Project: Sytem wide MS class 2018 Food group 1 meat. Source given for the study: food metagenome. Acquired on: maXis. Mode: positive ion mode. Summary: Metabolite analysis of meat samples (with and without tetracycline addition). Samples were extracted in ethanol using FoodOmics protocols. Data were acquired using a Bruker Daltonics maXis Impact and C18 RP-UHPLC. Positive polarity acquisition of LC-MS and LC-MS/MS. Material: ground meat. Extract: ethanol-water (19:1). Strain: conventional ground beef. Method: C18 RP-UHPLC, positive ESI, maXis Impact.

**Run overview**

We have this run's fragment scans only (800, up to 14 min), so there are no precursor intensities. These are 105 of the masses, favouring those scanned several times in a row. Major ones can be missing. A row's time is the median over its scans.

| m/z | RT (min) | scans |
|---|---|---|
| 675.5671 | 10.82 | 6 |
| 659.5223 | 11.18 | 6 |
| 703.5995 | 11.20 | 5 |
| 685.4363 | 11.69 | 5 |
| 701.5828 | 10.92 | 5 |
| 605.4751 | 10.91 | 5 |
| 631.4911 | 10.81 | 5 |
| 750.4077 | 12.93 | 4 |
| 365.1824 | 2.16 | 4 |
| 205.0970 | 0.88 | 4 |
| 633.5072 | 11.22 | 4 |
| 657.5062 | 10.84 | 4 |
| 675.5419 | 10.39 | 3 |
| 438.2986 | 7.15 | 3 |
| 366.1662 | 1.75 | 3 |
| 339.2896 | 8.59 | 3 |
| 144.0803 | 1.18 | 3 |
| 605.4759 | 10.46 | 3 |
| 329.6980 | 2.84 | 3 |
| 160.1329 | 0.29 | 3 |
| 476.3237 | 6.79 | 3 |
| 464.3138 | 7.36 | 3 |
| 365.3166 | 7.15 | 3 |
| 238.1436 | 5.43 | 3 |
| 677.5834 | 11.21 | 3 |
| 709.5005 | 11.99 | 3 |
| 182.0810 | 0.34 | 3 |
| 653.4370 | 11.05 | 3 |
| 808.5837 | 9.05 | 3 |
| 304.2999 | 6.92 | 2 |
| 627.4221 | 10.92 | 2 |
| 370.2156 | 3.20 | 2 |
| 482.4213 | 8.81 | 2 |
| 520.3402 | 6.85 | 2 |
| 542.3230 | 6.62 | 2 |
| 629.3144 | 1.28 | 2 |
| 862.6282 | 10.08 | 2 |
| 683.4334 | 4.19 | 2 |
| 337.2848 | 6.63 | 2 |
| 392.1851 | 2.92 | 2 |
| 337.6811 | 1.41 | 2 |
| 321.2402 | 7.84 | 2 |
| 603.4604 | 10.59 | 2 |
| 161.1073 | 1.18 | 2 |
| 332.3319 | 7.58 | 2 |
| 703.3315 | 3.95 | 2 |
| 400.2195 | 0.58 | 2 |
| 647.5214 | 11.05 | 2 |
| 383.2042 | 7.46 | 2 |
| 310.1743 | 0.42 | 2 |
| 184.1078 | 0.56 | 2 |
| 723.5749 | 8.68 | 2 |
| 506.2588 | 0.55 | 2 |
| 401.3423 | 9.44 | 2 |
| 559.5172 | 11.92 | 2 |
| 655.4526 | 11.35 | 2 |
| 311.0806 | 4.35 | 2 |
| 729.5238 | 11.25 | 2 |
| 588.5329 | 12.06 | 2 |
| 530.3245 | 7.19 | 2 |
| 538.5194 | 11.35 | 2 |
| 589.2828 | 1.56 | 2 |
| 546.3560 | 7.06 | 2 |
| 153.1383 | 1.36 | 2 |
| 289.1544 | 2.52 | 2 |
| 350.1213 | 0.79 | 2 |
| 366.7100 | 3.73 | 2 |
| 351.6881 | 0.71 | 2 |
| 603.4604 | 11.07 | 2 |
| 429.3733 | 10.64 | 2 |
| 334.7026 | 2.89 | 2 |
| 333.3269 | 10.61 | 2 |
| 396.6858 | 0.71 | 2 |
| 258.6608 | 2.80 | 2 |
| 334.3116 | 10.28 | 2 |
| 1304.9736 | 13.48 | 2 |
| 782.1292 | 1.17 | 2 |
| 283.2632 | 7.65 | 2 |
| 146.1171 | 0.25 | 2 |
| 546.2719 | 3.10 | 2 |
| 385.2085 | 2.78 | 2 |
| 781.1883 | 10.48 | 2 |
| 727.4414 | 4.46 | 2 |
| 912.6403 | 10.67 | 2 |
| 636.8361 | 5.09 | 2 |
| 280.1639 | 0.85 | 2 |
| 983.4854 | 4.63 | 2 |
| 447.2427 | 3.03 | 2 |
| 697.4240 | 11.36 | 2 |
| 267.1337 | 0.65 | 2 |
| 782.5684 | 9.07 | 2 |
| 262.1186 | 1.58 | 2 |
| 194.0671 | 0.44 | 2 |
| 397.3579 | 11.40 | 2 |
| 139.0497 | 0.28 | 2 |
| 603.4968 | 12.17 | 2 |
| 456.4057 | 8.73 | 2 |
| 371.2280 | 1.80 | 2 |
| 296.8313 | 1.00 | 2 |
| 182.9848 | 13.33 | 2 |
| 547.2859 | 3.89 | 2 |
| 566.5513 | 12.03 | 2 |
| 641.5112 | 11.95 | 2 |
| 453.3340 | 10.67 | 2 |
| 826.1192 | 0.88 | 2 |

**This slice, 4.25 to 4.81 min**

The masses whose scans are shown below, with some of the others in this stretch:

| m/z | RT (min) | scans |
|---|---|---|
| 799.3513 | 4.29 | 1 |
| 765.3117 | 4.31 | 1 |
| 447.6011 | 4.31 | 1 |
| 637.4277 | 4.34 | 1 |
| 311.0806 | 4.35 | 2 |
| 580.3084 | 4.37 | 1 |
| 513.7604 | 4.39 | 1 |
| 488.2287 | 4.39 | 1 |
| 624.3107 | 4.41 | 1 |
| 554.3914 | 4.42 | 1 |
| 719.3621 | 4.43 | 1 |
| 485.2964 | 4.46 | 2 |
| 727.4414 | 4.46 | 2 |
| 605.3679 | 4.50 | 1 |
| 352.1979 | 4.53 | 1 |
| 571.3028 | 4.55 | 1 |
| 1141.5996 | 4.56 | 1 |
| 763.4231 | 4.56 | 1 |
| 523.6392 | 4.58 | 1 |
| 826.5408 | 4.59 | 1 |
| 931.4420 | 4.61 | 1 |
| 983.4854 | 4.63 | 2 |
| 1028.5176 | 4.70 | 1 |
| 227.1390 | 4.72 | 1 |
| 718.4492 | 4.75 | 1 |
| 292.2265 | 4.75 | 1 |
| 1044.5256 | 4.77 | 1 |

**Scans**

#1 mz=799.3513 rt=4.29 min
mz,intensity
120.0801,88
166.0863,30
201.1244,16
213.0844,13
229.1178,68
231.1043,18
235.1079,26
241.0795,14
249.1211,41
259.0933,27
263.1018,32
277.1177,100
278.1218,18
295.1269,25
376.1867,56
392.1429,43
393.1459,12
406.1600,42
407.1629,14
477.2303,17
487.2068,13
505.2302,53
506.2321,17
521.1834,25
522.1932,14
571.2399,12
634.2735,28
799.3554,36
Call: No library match. Formula: undetermined. By mass alone: 120.0801 C8H10N+.

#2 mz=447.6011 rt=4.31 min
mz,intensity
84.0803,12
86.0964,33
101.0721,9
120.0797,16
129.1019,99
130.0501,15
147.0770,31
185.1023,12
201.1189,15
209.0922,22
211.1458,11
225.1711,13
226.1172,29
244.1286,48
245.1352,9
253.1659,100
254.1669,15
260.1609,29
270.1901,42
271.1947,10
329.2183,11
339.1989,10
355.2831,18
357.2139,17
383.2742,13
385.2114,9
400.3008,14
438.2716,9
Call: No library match. Formula: undetermined. By mass alone: 130.0501 C5H8NO3+, 129.1019 C6H13N2O+, 86.0964 C5H12N+, 84.0803 C5H10N+.

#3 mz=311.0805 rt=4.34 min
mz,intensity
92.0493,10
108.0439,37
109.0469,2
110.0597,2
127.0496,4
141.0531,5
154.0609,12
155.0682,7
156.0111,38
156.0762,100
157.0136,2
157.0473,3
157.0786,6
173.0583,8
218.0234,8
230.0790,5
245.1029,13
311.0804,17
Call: [M+H]+ of C12H14N4O4S, probably Sulfadimethoxine, COc1cc(NS(=O)(=O)c2ccc(N)cc2)nc(OC)n1. Class: Benzene and substituted derivatives.
Fragment ions:
  311.0804 C12H15N4O4S+ precursor
  245.1029 C12H13N4O2+
  218.0234 C6H8N3O4S+
  156.0762 C6H10N3O2+
  156.0111 C6H6NO2S+
  154.0609 C6H8N3O2+
  108.0439 C6H6NO+
  92.0493 C6H6N+
Possible structures for C12H14N4O4S [M+H]+ (probability):
  Sulfadimethoxine, COc1cc(NS(=O)(=O)c2ccc(N)cc2)nc(OC)n1 (79%)
  sulphamoprine, COc1cc(OC)nc(NS(=O)(=O)c2ccc(N)cc2)n1 (9%)
  Sulfadoxine, COc1ncnc(NS(=O)(=O)c2ccc(N)cc2)c1OC (5%)
  something else (7%)

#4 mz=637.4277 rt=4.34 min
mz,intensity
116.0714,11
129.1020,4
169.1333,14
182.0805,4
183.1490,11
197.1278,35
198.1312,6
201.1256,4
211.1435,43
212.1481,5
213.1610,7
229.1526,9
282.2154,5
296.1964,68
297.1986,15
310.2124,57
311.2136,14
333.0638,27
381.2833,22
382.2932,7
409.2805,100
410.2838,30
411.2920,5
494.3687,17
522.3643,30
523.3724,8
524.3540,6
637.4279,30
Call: C32H57N6O7+; most likely C32H56N6O7 as [M+H]+. No structure assigned. Class: Polypeptides.
Fragment ions:
  637.4279 C32H57N6O7+ precursor
  522.3643 C27H48N5O5+
  494.3687 C26H48N5O4+
  411.2920 C16H39N6O6+
  409.2805 C21H37N4O4+
  310.2124 C16H28N3O3+
  296.1964 C15H26N3O3+
  211.1435 C11H19N2O2+
  197.1278 C10H17N2O2+
  183.1490 C10H19N2O+
  169.1333 C9H17N2O+

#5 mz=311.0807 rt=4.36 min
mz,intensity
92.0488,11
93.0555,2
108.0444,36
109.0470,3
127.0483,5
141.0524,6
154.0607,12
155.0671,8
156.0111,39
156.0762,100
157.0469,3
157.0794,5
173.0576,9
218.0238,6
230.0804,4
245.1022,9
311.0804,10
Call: [M+H]+ of C12H14N4O4S, probably Sulfadimethoxine, COc1cc(NS(=O)(=O)c2ccc(N)cc2)nc(OC)n1. Class: Benzene and substituted derivatives.
Fragment ions:
  311.0804 C12H15N4O4S+ precursor
  245.1022 C12H13N4O2+
  156.0762 C6H10N3O2+
  156.0111 C6H6NO2S+
  154.0607 C6H8N3O2+
  108.0444 C6H6NO+
  92.0488 C6H6N+
Possible structures for C12H14N4O4S [M+H]+ (probability):
  Sulfadimethoxine, COc1cc(NS(=O)(=O)c2ccc(N)cc2)nc(OC)n1 (79%)
  sulphamoprine, COc1cc(OC)nc(NS(=O)(=O)c2ccc(N)cc2)n1 (9%)
  Sulfadoxine, COc1ncnc(NS(=O)(=O)c2ccc(N)cc2)c1OC (5%)
  something else (7%)

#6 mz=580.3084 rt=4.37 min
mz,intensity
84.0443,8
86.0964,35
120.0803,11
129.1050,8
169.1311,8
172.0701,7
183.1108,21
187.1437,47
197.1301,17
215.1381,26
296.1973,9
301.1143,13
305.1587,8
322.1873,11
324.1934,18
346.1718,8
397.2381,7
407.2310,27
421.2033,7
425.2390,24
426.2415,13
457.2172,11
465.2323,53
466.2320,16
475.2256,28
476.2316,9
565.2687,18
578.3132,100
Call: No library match. Formula: undetermined. By mass alone: 120.0803 C8H10N+, 86.0964 C5H12N+, 84.0443 C4H6NO+.

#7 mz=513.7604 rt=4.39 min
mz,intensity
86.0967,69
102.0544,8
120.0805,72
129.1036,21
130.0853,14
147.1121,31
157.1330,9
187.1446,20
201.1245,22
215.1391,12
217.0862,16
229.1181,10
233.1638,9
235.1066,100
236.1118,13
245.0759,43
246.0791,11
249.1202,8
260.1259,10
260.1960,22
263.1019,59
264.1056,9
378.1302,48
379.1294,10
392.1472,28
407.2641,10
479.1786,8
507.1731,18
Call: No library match. Formula: undetermined. By mass alone: 147.1121 C6H15N2O2+, 120.0805 C8H10N+, 102.0544 C4H8NO2+, 86.0967 C5H12N+.

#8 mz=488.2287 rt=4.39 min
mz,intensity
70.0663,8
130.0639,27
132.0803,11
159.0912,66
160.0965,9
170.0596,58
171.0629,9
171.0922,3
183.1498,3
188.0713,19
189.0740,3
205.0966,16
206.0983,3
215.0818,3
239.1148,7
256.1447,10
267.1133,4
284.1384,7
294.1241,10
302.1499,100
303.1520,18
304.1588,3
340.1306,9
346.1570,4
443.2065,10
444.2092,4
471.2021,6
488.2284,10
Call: [M+H]+ of C27H29N5O4; probably NC(Cc1c[nH]c2ccccc12)C(=O)N1CCCC1C(=O)NC(Cc1c[nH]c2ccccc12)C(=O)O or a near isomer.
Fragment ions:
  488.2284 C27H30N5O4+ precursor
  471.2021 C27H27N4O4+
  443.2065 C26H27N4O3+
  302.1499 C16H20N3O3+
  294.1241 C17H16N3O2+
  284.1384 C16H18N3O2+
  256.1447 C15H18N3O+
  205.0966 C11H13N2O2+
  170.0596 C11H8NO+
  159.0912 C10H11N2+
  132.0803 C9H10N+
  130.0639 C9H8N+

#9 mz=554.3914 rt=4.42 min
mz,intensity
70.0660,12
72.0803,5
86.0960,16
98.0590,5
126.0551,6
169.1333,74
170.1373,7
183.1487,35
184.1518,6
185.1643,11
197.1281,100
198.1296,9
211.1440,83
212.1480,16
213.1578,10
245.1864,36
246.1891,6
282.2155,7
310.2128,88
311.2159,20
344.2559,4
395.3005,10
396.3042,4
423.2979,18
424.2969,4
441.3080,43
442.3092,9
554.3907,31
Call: C28H52N5O6+; most likely C28H51N5O6 as [M+H]+. No structure assigned. Class: Polypeptides.
Fragment ions:
  554.3907 C28H52N5O6+ precursor
  424.2969 C26H38N3O2+
  395.3005 C21H39N4O3+
  310.2128 C16H28N3O3+
  245.1864 C12H25N2O3+
  211.1440 C11H19N2O2+
  197.1281 C10H17N2O2+
  185.1643 C10H21N2O+
  183.1487 C10H19N2O+
  169.1333 C9H17N2O+
  126.0551 C6H8NO2+
  98.0590 C5H8NO+
  86.0960 C5H12N+
  72.0803 C4H10N+
  70.0660 C4H8N+

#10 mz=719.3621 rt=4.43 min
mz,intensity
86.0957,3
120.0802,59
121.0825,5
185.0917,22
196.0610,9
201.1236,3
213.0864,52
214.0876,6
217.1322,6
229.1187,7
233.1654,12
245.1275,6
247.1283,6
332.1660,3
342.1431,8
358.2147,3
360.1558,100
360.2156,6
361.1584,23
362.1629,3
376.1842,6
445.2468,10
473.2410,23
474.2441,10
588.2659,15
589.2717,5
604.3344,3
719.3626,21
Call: C34H51N6O11+; most likely C34H50N6O11 as [M+H]+. No structure assigned. Class: Polypeptides.
Fragment ions:
  719.3626 C34H51N6O11+ precursor
  588.2659 C28H38N5O9+
  445.2468 C28H33N2O3+
  360.2156 C21H30NO4+
  360.1558 C18H22N3O5+
  342.1431 C18H20N3O4+
  247.1283 C10H19N2O5+
  245.1275 C14H17N2O2+
  233.1654 C14H21N2O+
  217.1322 C13H17N2O+
  213.0864 C9H13N2O4+
  185.0917 C8H13N2O3+
  120.0802 C8H10N+

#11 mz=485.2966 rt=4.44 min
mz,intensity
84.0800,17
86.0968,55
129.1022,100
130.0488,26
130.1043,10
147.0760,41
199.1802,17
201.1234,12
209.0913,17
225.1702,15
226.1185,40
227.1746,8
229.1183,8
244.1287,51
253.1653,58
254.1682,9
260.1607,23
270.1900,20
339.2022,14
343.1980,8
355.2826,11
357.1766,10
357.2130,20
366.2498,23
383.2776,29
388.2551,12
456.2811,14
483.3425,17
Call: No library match. Candidate ion formulas, none certain: C23H41N4O7+ 0.10. By mass alone: 147.0760 C5H11N2O3+, 130.0488 C5H8NO3+, 129.1022 C6H13N2O+, 86.0968 C5H12N+, 84.0800 C5H10N+.

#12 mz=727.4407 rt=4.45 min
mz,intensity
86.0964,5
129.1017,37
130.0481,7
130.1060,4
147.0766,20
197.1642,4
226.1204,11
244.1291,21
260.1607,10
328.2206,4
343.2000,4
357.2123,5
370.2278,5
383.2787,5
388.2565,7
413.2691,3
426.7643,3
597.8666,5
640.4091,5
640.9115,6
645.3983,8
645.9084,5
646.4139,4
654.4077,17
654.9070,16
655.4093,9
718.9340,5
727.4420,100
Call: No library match. Formula: undetermined. By mass alone: 86.0964 C5H12N+.

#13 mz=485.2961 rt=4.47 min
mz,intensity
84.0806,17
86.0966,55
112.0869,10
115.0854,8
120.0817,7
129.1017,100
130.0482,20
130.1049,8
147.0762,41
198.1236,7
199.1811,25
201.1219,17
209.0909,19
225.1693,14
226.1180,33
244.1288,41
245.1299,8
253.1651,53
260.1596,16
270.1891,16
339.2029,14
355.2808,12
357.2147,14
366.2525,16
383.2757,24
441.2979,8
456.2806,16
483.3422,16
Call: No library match. Formula: undetermined. By mass alone: 147.0762 C5H11N2O3+, 86.0966 C5H12N+, 84.0806 C5H10N+.

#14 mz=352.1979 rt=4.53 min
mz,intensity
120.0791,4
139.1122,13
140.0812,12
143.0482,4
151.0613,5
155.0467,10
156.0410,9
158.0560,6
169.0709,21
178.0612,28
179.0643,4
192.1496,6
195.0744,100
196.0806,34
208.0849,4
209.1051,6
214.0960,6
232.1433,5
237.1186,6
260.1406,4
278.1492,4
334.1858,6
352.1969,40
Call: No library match. Formula: undetermined. By mass alone: 140.0812 C6H10N3O+, 139.1122 C9H15O+.

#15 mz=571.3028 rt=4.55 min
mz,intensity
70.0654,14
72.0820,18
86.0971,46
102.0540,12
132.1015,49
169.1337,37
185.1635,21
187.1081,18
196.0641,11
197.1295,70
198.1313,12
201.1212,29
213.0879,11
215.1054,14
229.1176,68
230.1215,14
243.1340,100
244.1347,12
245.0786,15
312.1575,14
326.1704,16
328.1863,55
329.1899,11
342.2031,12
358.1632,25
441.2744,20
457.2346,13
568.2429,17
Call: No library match. Formula: undetermined. By mass alone: 169.1337 C9H17N2O+, 102.0540 C4H8NO2+, 86.0971 C5H12N+, 70.0654 C4H8N+.

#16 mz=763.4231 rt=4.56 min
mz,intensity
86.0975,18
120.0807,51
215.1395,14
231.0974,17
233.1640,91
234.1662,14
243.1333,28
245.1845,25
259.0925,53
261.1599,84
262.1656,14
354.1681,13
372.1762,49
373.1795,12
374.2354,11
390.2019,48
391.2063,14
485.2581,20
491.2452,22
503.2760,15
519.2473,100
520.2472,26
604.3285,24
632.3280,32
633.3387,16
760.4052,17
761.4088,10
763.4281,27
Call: C37H59N6O11+; most likely C37H58N6O11 as [M+H]+. No structure assigned. Class: Carboxylic acids and derivatives.
Fragment ions:
  763.4281 C37H59N6O11+ precursor
  632.3280 C31H46N5O9+
  520.2472 C22H38N3O11+
  519.2473 C27H37NO9+•
  503.2760 C27H39N2O7+
  390.2019 C20H28N3O5+
  374.2354 C25H30N2O+•
  372.1762 C16H26N3O7+
  261.1599 C15H21N2O2+
  245.1845 C12H25N2O3+
  243.1333 C11H19N2O4+
  233.1640 C14H21N2O+
  215.1395 C10H19N2O3+
  120.0807 C8H10N+

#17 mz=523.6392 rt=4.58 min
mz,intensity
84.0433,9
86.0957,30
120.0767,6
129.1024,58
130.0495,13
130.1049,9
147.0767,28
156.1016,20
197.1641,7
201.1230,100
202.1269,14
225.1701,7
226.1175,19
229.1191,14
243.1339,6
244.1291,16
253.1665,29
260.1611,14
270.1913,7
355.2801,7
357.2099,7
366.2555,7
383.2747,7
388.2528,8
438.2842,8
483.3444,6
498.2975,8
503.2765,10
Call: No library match. Formula: undetermined. By mass alone: 156.1016 C8H14NO2+, 130.0495 C5H8NO3+, 129.1024 C6H13N2O+, 86.0957 C5H12N+.

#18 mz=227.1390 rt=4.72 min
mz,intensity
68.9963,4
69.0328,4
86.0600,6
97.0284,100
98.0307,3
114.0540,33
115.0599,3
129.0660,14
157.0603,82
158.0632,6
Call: [M+H]+ of C11H18N2O3; best candidate, uncertain: pentobarbital, CCCC(C)C1(CC)C(=O)NC(=O)NC1=O. Class: Azolidines.
Fragment ions:
  157.0603 C6H9N2O3+
  129.0660 C5H9N2O2+
  114.0540 C5H8NO2+
  97.0284 C5H5O2+
  86.0600 C4H8NO+
  69.0328 C4H5O+
Possible structures for C11H18N2O3 [M+H]+ (probability):
  pentobarbital, CCCC(C)C1(CC)C(=O)NC(=O)NC1=O (58%)
  5-ethyl-5-pentan-3-yl-1,3-diazinane-2,4,6-trione, CCC(CC)C1(CC)C(=O)NC(=O)NC1=O (6%)
  Amobarbital, CCC1(CCC(C)C)C(=O)N=C(O)NC1=O (6%)
  5-ethyl-1-pentan-2-yl-1,3-diazinane-2,4,6-trione, CCCC(C)N1C(=O)NC(=O)C(CC)C1=O (5%)
  something else (25%)

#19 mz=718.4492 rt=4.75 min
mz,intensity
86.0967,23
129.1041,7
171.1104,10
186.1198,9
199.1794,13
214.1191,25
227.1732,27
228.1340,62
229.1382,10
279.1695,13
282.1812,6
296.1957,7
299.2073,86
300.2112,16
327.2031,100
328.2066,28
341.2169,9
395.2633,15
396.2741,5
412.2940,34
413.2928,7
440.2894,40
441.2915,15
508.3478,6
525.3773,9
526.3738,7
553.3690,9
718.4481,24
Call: C36H60N7O8+; most likely C36H59N7O8 as [M+H]+. No structure assigned. Class: Polypeptides.
Fragment ions:
  718.4481 C36H60N7O8+ precursor
  553.3690 C27H49N6O6+
  508.3478 C26H46N5O5+
  440.2894 C26H38N3O3+
  412.2940 C25H38N3O2+
  327.2031 C15H27N4O4+
  299.2073 C14H27N4O3+
  296.1957 C15H26N3O3+
  282.1812 C14H24N3O3+
  279.1695 C15H23N2O3+
  228.1340 C10H18N3O3+
  214.1191 C9H16N3O3+
  199.1794 C11H23N2O+
  86.0967 C5H12N+

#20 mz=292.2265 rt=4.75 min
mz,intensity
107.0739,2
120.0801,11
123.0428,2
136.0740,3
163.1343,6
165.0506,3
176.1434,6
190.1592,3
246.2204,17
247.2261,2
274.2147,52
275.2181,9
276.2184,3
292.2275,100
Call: C18H30NO2+; most likely C18H29NO2 as [M+H]+. No structure assigned.
Fragment ions:
  292.2275 C18H30NO2+ precursor
  274.2147 C18H28NO+
  246.2204 C17H28N+
  190.1592 C13H20N+
  176.1434 C12H18N+
  163.1343 C11H17N+•
  120.0801 C8H10N+

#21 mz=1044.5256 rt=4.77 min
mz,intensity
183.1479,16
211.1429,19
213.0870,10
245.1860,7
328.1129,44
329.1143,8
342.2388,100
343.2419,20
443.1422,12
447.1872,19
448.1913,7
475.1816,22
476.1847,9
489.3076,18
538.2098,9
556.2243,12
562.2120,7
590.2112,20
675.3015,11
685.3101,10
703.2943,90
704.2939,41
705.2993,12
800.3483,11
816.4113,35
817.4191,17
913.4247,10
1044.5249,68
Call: Ion formula probably C49H74N9O16+.
Fragment ions:
  1044.5249 C49H74N9O16+ precursor
  913.4247 C43H61N8O14+
  245.1860 C12H25N2O3+
  211.1429 C11H19N2O2+

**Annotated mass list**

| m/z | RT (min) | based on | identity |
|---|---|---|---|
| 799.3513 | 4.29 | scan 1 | unlabelled |
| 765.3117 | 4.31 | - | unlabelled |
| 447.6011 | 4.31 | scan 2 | unlabelled |
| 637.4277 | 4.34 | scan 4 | probably C32H56N6O7 [M+H]+ |
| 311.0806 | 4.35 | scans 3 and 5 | likely Sulfadimethoxine, C12H14N4O4S [M+H]+, often an added standard |
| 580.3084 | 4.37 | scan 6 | unlabelled |
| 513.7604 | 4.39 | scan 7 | unlabelled |
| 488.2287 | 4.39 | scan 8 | likely NC(Cc1c[nH]c2ccccc12)C(=O)N1CCCC1C(=O)NC(Cc1c[nH]c2ccccc12)C(=O)O or an isomer, C27H29N5O4 [M+H]+ |
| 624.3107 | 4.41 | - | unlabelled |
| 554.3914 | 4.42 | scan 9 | probably C28H51N5O6 [M+H]+ |
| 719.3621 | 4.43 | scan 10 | probably C34H50N6O11 [M+H]+ |
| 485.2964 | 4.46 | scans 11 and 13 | unlabelled |
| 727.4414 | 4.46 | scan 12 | unlabelled |
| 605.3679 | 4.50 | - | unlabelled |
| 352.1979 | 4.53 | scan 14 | unlabelled |
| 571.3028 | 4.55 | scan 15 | unlabelled |
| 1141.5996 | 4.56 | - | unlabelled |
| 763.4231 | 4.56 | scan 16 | probably C37H58N6O11 [M+H]+ |
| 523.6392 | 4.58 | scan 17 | unlabelled |
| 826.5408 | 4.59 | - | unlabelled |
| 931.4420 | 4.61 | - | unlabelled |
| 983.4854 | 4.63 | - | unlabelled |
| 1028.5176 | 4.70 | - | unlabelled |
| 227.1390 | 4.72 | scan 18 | tentatively pentobarbital, C11H18N2O3 [M+H]+ |
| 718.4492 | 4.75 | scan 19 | probably C36H59N7O8 [M+H]+ |
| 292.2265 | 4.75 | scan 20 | probably C18H29NO2 [M+H]+ |
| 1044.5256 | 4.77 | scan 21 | tentatively C49H74N9O16+ |